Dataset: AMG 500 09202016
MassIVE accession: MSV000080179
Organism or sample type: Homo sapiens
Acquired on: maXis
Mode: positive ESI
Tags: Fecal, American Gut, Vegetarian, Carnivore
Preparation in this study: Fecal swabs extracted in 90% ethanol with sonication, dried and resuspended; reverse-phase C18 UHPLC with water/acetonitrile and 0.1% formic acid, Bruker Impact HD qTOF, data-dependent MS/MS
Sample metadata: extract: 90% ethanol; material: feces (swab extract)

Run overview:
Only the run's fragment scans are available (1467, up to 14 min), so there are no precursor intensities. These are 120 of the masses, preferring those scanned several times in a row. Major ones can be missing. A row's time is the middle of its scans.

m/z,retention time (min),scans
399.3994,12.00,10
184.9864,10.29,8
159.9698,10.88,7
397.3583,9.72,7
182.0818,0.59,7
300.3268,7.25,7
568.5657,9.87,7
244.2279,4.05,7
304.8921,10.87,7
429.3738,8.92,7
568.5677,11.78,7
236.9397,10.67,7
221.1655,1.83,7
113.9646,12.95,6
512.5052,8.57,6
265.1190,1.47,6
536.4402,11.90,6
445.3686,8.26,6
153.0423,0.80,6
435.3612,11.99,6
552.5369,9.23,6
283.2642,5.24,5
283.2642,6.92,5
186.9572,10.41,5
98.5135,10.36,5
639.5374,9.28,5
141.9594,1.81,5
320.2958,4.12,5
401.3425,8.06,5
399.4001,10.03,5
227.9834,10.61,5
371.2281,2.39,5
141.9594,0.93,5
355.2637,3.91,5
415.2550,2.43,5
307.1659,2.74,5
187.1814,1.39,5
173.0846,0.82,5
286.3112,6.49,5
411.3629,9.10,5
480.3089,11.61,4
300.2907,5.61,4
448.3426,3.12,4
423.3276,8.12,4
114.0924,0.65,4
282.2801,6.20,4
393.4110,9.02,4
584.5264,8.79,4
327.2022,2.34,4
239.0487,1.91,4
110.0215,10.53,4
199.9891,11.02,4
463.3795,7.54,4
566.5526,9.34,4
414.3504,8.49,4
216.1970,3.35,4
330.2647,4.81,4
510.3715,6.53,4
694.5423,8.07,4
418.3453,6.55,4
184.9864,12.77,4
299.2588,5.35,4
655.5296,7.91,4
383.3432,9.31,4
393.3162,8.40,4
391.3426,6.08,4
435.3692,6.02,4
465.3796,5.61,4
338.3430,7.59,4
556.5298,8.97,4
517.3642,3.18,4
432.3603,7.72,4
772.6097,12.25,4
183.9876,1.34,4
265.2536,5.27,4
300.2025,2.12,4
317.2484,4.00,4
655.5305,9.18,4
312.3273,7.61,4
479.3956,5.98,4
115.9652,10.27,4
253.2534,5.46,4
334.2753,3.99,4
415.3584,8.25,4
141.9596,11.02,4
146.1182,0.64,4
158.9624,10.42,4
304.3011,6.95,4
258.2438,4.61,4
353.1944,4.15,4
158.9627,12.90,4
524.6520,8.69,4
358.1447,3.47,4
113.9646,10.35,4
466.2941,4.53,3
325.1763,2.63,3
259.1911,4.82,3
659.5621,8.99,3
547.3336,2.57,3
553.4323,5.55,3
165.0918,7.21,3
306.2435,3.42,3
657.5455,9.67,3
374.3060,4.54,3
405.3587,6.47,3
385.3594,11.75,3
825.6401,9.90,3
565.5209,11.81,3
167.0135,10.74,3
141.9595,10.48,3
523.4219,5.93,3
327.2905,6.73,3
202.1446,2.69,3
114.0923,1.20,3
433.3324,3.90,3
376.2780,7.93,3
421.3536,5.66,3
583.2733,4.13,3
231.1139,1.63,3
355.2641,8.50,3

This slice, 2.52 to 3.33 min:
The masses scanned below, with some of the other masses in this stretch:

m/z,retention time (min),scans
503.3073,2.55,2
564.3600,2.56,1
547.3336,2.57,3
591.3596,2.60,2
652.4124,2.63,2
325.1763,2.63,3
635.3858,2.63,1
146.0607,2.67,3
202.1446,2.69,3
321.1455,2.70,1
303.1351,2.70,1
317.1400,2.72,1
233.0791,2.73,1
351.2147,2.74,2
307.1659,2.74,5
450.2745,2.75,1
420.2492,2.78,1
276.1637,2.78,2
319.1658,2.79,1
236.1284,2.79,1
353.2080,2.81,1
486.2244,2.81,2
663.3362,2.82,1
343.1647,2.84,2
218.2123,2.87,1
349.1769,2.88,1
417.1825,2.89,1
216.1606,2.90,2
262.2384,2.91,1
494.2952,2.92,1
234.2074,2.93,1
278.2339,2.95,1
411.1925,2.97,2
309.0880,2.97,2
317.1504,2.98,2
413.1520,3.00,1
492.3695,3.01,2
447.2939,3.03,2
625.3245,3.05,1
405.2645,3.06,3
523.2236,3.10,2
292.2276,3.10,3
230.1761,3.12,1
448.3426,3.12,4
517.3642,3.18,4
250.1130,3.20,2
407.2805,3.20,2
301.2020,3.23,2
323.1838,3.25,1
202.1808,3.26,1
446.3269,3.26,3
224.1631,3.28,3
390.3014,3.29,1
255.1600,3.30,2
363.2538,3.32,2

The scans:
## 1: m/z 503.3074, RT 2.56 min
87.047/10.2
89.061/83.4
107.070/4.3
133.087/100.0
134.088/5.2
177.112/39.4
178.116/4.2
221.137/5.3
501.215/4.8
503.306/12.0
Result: Fragment formulas: 133.087 C6H13O3+, 89.061 C4H9O2+. [M+H]+ of undecaethylene glycol (C22H46O12); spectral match. OCCOCCOCCOCCOCCOCCOCCOCCOCCOCCOCCO. Class: Organic oxygen compounds / Organooxygen compounds.

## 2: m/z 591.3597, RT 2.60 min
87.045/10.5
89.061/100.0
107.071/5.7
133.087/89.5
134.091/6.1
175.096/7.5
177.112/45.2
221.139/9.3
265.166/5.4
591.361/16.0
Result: Assigned product ions: 177.112 C8H17O4+, 133.087 C6H13O3+, 89.061 C4H9O2+, 87.045 C4H7O2+. Formula C26H54O14, ion [M+H]+. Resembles HO-PEG13-OH (C(COCCOCCOCCOCCOCCOCCOCCOCCOCCOCCOCCO)OCCO) but not peak for peak; possibly an isomer.

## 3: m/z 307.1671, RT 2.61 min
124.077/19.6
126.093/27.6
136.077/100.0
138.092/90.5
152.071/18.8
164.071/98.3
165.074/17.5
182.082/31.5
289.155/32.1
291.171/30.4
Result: Assigned ions: 289.155 C16H21N2O3+, 182.082 C9H12NO3+, 164.071 C9H10NO2+, 138.092 C8H12NO+, 136.077 C8H10NO+, 126.093 C7H12NO+. Ion formula C16H23N2O4+; adduct and structure open. Estimated probability 0.98.

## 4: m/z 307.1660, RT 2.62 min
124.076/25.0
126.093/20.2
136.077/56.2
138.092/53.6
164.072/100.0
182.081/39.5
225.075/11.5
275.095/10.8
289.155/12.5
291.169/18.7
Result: Fragments: 164.072 C9H10NO2+, 136.077 C8H10NO+. Ion formula C16H23N2O4+; adduct and structure open. Estimated probability 0.98.

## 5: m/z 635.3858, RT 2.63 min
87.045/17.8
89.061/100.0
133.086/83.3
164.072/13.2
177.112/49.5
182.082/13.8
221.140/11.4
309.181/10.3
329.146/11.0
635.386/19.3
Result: Assigned product ions: 133.086 C6H13O3+, 89.061 C4H9O2+. Tentatively HO-PEG14-OH, OCCOCCOCCOCCOCCOCCOCCOCCOCCOCCOCCOCCOCCOCCO (C28H58O15, [M+H]+). Estimated probability 0.64. Class: Organooxygen compounds.
Possible structures for C28H58O15 [M+H]+ (probability):
- HO-PEG14-OH, OCCOCCOCCOCCOCCOCCOCCOCCOCCOCCOCCOCCOCCOCCO 64%
- something else 36%

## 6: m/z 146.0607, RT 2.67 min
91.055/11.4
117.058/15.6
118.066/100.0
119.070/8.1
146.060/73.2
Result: Assigned product ions: 118.066 C8H8N+, 91.055 C7H7+. Ion formula C9H8NO+; adduct and structure open. Estimated probability 1.00.

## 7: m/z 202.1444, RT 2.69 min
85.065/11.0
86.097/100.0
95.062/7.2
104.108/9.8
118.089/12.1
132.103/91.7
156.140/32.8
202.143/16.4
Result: Assigned ions: 132.103 C6H14NO2+, 86.097 C5H12N+. Ion C10H20NO3+, likely [M+H]+ of C10H19NO3; structure open. Estimated probability 0.97. Class: Carboxylic acids and derivatives.

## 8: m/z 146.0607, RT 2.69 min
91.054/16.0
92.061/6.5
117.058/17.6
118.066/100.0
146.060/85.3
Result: Assigned product ions: 118.066 C8H8N+, 91.054 C7H7+. Ion formula C9H8NO+; adduct and structure open. Estimated probability 1.00.

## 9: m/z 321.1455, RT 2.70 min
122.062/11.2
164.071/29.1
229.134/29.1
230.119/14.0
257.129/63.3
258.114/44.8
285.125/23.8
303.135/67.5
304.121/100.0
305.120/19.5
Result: Fragment formulas: 304.121 C16H18NO5+, 303.135 C16H19N2O4+, 258.114 C15H16NO3+, 257.129 C15H17N2O2+, 229.134 C14H17N2O+, 164.071 C9H10NO2+. Ion formula C16H21N2O5+; adduct and structure open. Estimated probability 1.00.

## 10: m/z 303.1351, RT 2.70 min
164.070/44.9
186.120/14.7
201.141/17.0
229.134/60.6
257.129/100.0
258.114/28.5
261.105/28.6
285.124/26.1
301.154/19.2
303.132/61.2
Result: Mass differences fit CH3NO to 258.114, C2H2O3 to 229.134.

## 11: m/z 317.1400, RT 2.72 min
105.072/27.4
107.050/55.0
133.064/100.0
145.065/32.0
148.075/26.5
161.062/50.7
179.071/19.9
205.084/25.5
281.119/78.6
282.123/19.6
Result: Fragments: 281.119 C18H17O3+, 107.050 C7H7O+. Ion C18H21O5+, likely [M+H]+ of C18H20O5; structure open.

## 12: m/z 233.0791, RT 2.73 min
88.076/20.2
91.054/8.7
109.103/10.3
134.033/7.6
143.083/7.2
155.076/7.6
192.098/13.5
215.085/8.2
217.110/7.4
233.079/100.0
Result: Ion formula C11H14NaO4+; adduct and structure open. This ion alone may not settle the call.

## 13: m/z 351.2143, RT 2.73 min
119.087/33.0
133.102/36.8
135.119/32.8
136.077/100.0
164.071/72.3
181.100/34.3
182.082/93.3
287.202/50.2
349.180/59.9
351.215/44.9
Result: Small ions: 136.077 C8H10NO+, 133.102 C10H13+, 119.087 C9H11+. Possible markers: 136.077 (tyrosine immonium).

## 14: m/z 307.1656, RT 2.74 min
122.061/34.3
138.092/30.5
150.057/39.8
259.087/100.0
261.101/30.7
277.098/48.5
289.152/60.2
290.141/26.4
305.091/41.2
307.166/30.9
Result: Mass differences fit NH3 to 290.141. Tentative composition C16H23N2O4+.

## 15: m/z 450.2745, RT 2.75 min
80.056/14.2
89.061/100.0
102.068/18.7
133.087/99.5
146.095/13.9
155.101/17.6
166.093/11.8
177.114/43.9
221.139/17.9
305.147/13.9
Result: Small ions: 89.061 C4H9O2+. Possible markers: 89.061 (polyethylene glycol unit).

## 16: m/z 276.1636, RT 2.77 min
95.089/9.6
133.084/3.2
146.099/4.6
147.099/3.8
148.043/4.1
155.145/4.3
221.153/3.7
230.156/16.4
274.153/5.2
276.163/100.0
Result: Small ions: 155.145 C10H19O+.

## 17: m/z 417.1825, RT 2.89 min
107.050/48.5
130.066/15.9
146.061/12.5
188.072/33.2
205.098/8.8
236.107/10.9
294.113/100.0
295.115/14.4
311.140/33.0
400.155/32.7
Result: Fragments: 294.113 C18H16NO3+, 188.072 C11H10NO2+, 107.050 C7H7O+. Ion C25H25N2O4+, likely [M+H]+ of C25H24N2O4; structure open. Estimated probability 0.93.

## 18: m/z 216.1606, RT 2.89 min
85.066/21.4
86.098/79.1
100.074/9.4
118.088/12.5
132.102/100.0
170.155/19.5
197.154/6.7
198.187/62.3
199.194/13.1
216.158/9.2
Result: Fragments: 170.155 C10H20NO+, 132.102 C6H14NO2+, 86.098 C5H12N+, 85.066 C5H9O+. Ion C11H22NO3+, likely [M+H]+ of C11H21NO3; structure open. Estimated probability 0.96. Class: Carboxylic acids and derivatives.

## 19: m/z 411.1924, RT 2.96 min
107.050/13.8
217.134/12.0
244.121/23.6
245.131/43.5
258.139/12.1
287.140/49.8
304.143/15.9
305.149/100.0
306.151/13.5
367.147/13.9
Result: Tentative composition C23H27N2O5+. A better scan would help confirm this. Estimated probability 0.85.

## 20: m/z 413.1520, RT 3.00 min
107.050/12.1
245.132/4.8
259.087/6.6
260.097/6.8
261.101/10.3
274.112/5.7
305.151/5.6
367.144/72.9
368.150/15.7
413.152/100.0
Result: Ion C25H21N2O4+, likely [M+H]+ of C25H20N2O4; structure open. Estimated probability 0.76.

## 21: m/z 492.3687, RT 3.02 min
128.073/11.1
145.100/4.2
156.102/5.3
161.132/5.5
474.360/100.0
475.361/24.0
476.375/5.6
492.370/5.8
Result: Mass differences fit H2O to 474.360. Assigned ions: 474.360 C29H48NO4+, 156.102 C8H14NO2+. Ion C29H50NO5+, likely [M+H]+ of C29H49NO5; structure open. Estimated probability 0.88. Class: Steroids and steroid derivatives.

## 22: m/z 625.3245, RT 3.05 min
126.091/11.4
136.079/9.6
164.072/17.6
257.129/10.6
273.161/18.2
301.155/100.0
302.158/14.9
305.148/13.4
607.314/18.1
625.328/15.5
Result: Mass differences fit H2O to 607.314. Tentative composition C33H45N4O8+. This ion alone may not settle the call. Estimated probability 0.70.

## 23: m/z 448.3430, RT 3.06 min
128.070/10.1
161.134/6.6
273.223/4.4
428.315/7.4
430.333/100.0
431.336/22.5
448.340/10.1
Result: Fragment formulas: 430.333 C27H44NO3+, 273.223 C19H29O+, 161.134 C12H17+. Ion formula C27H46NO4+; adduct and structure open. Estimated probability 1.00. Class: Steroids and steroid derivatives.

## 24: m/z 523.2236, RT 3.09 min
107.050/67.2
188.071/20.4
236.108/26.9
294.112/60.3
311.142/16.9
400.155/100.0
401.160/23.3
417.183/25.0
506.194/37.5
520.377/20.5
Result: Peaks explained: 400.155 C25H22NO4+, 236.108 C16H14NO+, 107.050 C7H7O+. Ion C32H31N2O5+, likely [M+H]+ of C32H30N2O5; structure open. Estimated probability 0.88.

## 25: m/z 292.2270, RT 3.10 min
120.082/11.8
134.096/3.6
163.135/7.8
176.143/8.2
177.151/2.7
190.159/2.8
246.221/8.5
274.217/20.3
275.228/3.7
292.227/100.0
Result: Mass differences fit H2O to 274.217, CH2O2 to 246.221. Small ions: 120.082 C8H10N+. Possible markers: 120.082 (phenylalanine immonium).

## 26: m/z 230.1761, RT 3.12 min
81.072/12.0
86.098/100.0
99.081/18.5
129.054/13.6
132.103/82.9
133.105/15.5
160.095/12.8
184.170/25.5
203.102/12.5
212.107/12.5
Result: Mass differences fit CH2O2 to 184.170. Tentative composition C12H24NO3+. A better scan would help confirm this. Estimated probability 0.63.

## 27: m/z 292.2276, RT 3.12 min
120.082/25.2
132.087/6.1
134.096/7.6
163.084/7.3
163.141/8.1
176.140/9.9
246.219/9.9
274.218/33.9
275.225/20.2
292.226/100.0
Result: Mass differences fit H2O to 274.218. Candidate ion formulas, none certain: C18H30NO2+, score 0.92. Top candidate: [M+H]+ of C18H29NO2. If C18H30NO2+: fragments: 274.218 C18H28NO+, 134.096 C9H12N+, 120.082 C8H10N+.

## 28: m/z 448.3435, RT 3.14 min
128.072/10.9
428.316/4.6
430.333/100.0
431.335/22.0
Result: Assigned ions: 430.333 C27H44NO3+, 128.072 C6H10NO2+. Ion formula C27H46NO4+; adduct and structure open. Estimated probability 1.00. Class: Steroids and steroid derivatives.

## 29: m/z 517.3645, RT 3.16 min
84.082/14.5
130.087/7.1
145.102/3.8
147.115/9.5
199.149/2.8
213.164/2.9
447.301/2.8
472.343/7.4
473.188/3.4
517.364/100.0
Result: Mass differences fit CH3NO to 472.343. Fragment formulas: 472.343 C29H46NO4+, 130.087 C6H12NO2+, 84.082 C5H10N+. Tentative composition C30H49N2O5+. Estimated probability 0.65.
Possible structures for C30H48N2O5 [M+H]+ (probability):
- CC12CCC(O)CC1CC(O)C1C2CCC23CC2(C2CC2CC(=O)NC(CCCCN)C(=O)O)CCC13 14%
- CC(CCC(=O)NC(CCCCN)C(=O)O)C1CCC2C3C(=O)CC4CC(=O)CCC4(C)C3CCC12C (in silico) 5%
- something else 81%

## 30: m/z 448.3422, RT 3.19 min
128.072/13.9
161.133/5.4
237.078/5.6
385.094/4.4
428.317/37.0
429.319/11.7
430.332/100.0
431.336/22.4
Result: Fragment formulas: 430.332 C27H44NO3+, 161.133 C12H17+, 128.072 C6H10NO2+. Ion formula C27H46NO4+; adduct and structure open. Estimated probability 1.00. Class: Steroids and steroid derivatives.

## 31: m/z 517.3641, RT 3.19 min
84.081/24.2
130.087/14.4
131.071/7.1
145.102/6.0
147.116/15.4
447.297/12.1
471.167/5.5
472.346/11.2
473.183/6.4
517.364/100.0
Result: Mass differences fit CH3NO to 472.346. Fragment formulas: 472.346 C29H46NO4+, 131.071 C6H11O3+, 130.087 C6H12NO2+, 84.081 C5H10N+. Tentative composition C30H49N2O5+. Estimated probability 0.59.

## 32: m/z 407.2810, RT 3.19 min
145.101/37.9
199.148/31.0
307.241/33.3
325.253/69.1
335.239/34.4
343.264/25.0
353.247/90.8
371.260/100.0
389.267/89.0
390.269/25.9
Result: Mass differences fit 2 H2O to 371.260. Fragments: 371.260 C24H35O3+, 343.264 C23H35O2+, 335.239 C24H31O+, 325.253 C23H33O+, 199.148 C15H19+, 145.101 C11H13+. [M+H]+ of C24H38O5; probably 3-alpha-7-beta-12-keto, CC(CCC(=O)O)C1CCC2C3C(O)CC4CC(O)CCC4(C)C3CC(=O)C12C or a near isomer. Estimated probability 0.75. Class: Steroids and steroid derivatives.
Possible structures for C24H38O5 [M+H]+ (probability):
- 3-alpha-7-beta-12-keto, CC(CCC(=O)O)C1CCC2C3C(O)CC4CC(O)CCC4(C)C3CC(=O)C12C 24%
- CC(CCC(=O)O)C1CCC2C3C(=O)CC4CC(O)CCC4(C)C3C(O)CC12C 9%
- 3alpha,12beta-Dihydroxy-11-oxo-5beta-cholan-24-oic Acid, CC(CCC(=O)O)C1CCC2C3CCC4CC(O)CCC4(C)C3C(=O)C(O)C12C 8%
- CC(CCC(=O)O)C1CC(=O)C2C3CCC4CC(O)CCC4(C)C3CC(O)C12C 3%
- something else 56%

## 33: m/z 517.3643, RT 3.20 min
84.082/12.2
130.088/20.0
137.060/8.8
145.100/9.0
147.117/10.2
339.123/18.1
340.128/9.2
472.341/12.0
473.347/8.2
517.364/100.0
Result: Small ions: 147.117 C11H15+.

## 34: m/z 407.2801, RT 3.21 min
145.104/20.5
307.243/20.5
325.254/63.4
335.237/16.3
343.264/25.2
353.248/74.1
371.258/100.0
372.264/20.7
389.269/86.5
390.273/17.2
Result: The precursor loses H2O (water) to 389.269, H4O2 (two waters) to 371.258. C24H38O5, [M+H]+: 3-alpha-7-beta-12-keto or an isomer (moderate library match). CC(CCC(=O)O)C1CCC2C3C(O)CC4CC(O)CCC4(C)C3CC(=O)C12C. Compound class: Steroids and steroid derivatives.

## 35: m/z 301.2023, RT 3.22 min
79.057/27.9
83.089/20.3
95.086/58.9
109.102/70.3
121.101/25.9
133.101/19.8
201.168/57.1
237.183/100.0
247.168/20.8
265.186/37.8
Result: Small ions: 109.102 C8H13+, 95.086 C7H11+.

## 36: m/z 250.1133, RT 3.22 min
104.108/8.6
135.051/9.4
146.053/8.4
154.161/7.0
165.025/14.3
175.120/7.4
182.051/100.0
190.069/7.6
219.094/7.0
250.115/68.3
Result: Mass differences fit C5H8 to 182.051. Ion C11H16N5S+, likely [M+H]+ of C11H15N5S; structure open. Estimated probability 0.87. Class: Imidazopyrimidines. A better scan would help confirm this.
Possible structures for C11H15N5S [M+H]+ (probability):
- N-(3-methylbut-2-enyl)-2-methylsulfanyl-7H-purin-6-amine, CSc1nc(NCC=C(C)C)c2[nH]cnc2n1 28%
- something else 72%

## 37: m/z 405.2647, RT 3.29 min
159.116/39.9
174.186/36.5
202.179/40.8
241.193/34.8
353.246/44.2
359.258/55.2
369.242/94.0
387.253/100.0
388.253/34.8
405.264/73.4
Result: Ion formula C24H37O5+; adduct and structure open.

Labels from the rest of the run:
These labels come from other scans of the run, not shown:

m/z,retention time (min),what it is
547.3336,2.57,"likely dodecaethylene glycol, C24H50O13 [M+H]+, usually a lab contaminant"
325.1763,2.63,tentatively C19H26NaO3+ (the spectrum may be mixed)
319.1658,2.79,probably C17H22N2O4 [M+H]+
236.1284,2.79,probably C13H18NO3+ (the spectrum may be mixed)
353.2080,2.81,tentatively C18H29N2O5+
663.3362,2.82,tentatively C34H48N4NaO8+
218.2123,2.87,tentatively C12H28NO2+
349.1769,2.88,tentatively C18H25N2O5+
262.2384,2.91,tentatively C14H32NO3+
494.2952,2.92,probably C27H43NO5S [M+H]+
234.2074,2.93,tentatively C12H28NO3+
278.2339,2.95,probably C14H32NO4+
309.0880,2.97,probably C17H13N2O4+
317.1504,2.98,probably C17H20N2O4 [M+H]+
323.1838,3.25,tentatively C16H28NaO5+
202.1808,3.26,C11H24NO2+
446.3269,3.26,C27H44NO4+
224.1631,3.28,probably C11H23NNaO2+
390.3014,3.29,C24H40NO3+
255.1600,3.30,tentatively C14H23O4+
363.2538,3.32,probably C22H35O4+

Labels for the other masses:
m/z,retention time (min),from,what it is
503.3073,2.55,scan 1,"putatively undecaethylene glycol, C22H46O12 [M+H]+, usually a lab contaminant"
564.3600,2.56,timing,"probably [M+NH4]+ of the molecule that gives 547.3336 (likely dodecaethylene glycol), usually a lab contaminant"
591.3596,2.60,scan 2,"tentatively HO-PEG13-OH or an isomer, C26H54O14 [M+H]+, usually a lab contaminant"
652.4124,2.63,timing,"probably [M+NH4]+ of the molecule that gives 635.3858 (tentatively HO-PEG14-OH), usually a lab contaminant"
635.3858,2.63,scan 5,"tentatively HO-PEG14-OH, C28H58O15 [M+H]+, usually a lab contaminant"
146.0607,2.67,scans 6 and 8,C9H8NO+
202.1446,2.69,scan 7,probably C10H19NO3 [M+H]+
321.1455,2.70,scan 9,C16H21N2O5+
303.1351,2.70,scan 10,unknown
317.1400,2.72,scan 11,probably C18H20O5 [M+H]+
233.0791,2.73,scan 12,probably C11H14NaO4+
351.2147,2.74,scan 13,unknown
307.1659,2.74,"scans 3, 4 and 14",C16H23N2O4+
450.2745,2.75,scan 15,unknown
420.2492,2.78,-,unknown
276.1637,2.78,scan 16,unknown
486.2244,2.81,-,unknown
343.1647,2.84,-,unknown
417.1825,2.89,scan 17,probably C25H24N2O4 [M+H]+
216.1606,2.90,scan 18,probably C11H21NO3 [M+H]+
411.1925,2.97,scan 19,tentatively C23H27N2O5+
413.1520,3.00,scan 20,probably C25H20N2O4 [M+H]+
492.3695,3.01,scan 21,probably C29H49NO5 [M+H]+
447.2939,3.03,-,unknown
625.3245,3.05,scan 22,tentatively C33H45N4O8+
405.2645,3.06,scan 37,probably C24H37O5+
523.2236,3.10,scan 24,probably C32H30N2O5 [M+H]+
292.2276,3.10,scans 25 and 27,unknown
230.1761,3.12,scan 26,tentatively C12H24NO3+
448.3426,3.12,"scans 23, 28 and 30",C27H46NO4+
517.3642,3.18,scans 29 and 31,tentatively C30H49N2O5+
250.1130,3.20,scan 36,probably C11H15N5S [M+H]+
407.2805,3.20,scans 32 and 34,"likely 3-alpha-7-beta-12-keto or an isomer, C24H38O5 [M+H]+"
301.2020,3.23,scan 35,unknown

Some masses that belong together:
- At 2.57 min, 2 masses probably come from one molecule, likely dodecaethylene glycol (C24H50O13), usually a lab contaminant: 547.3336 [M+H]+ and 564.3600 [M+NH4]+.
- At 2.63 min, 2 masses probably come from one molecule, tentatively HO-PEG14-OH (C28H58O15), usually a lab contaminant: 635.3858 [M+H]+ and 652.4124 [M+NH4]+.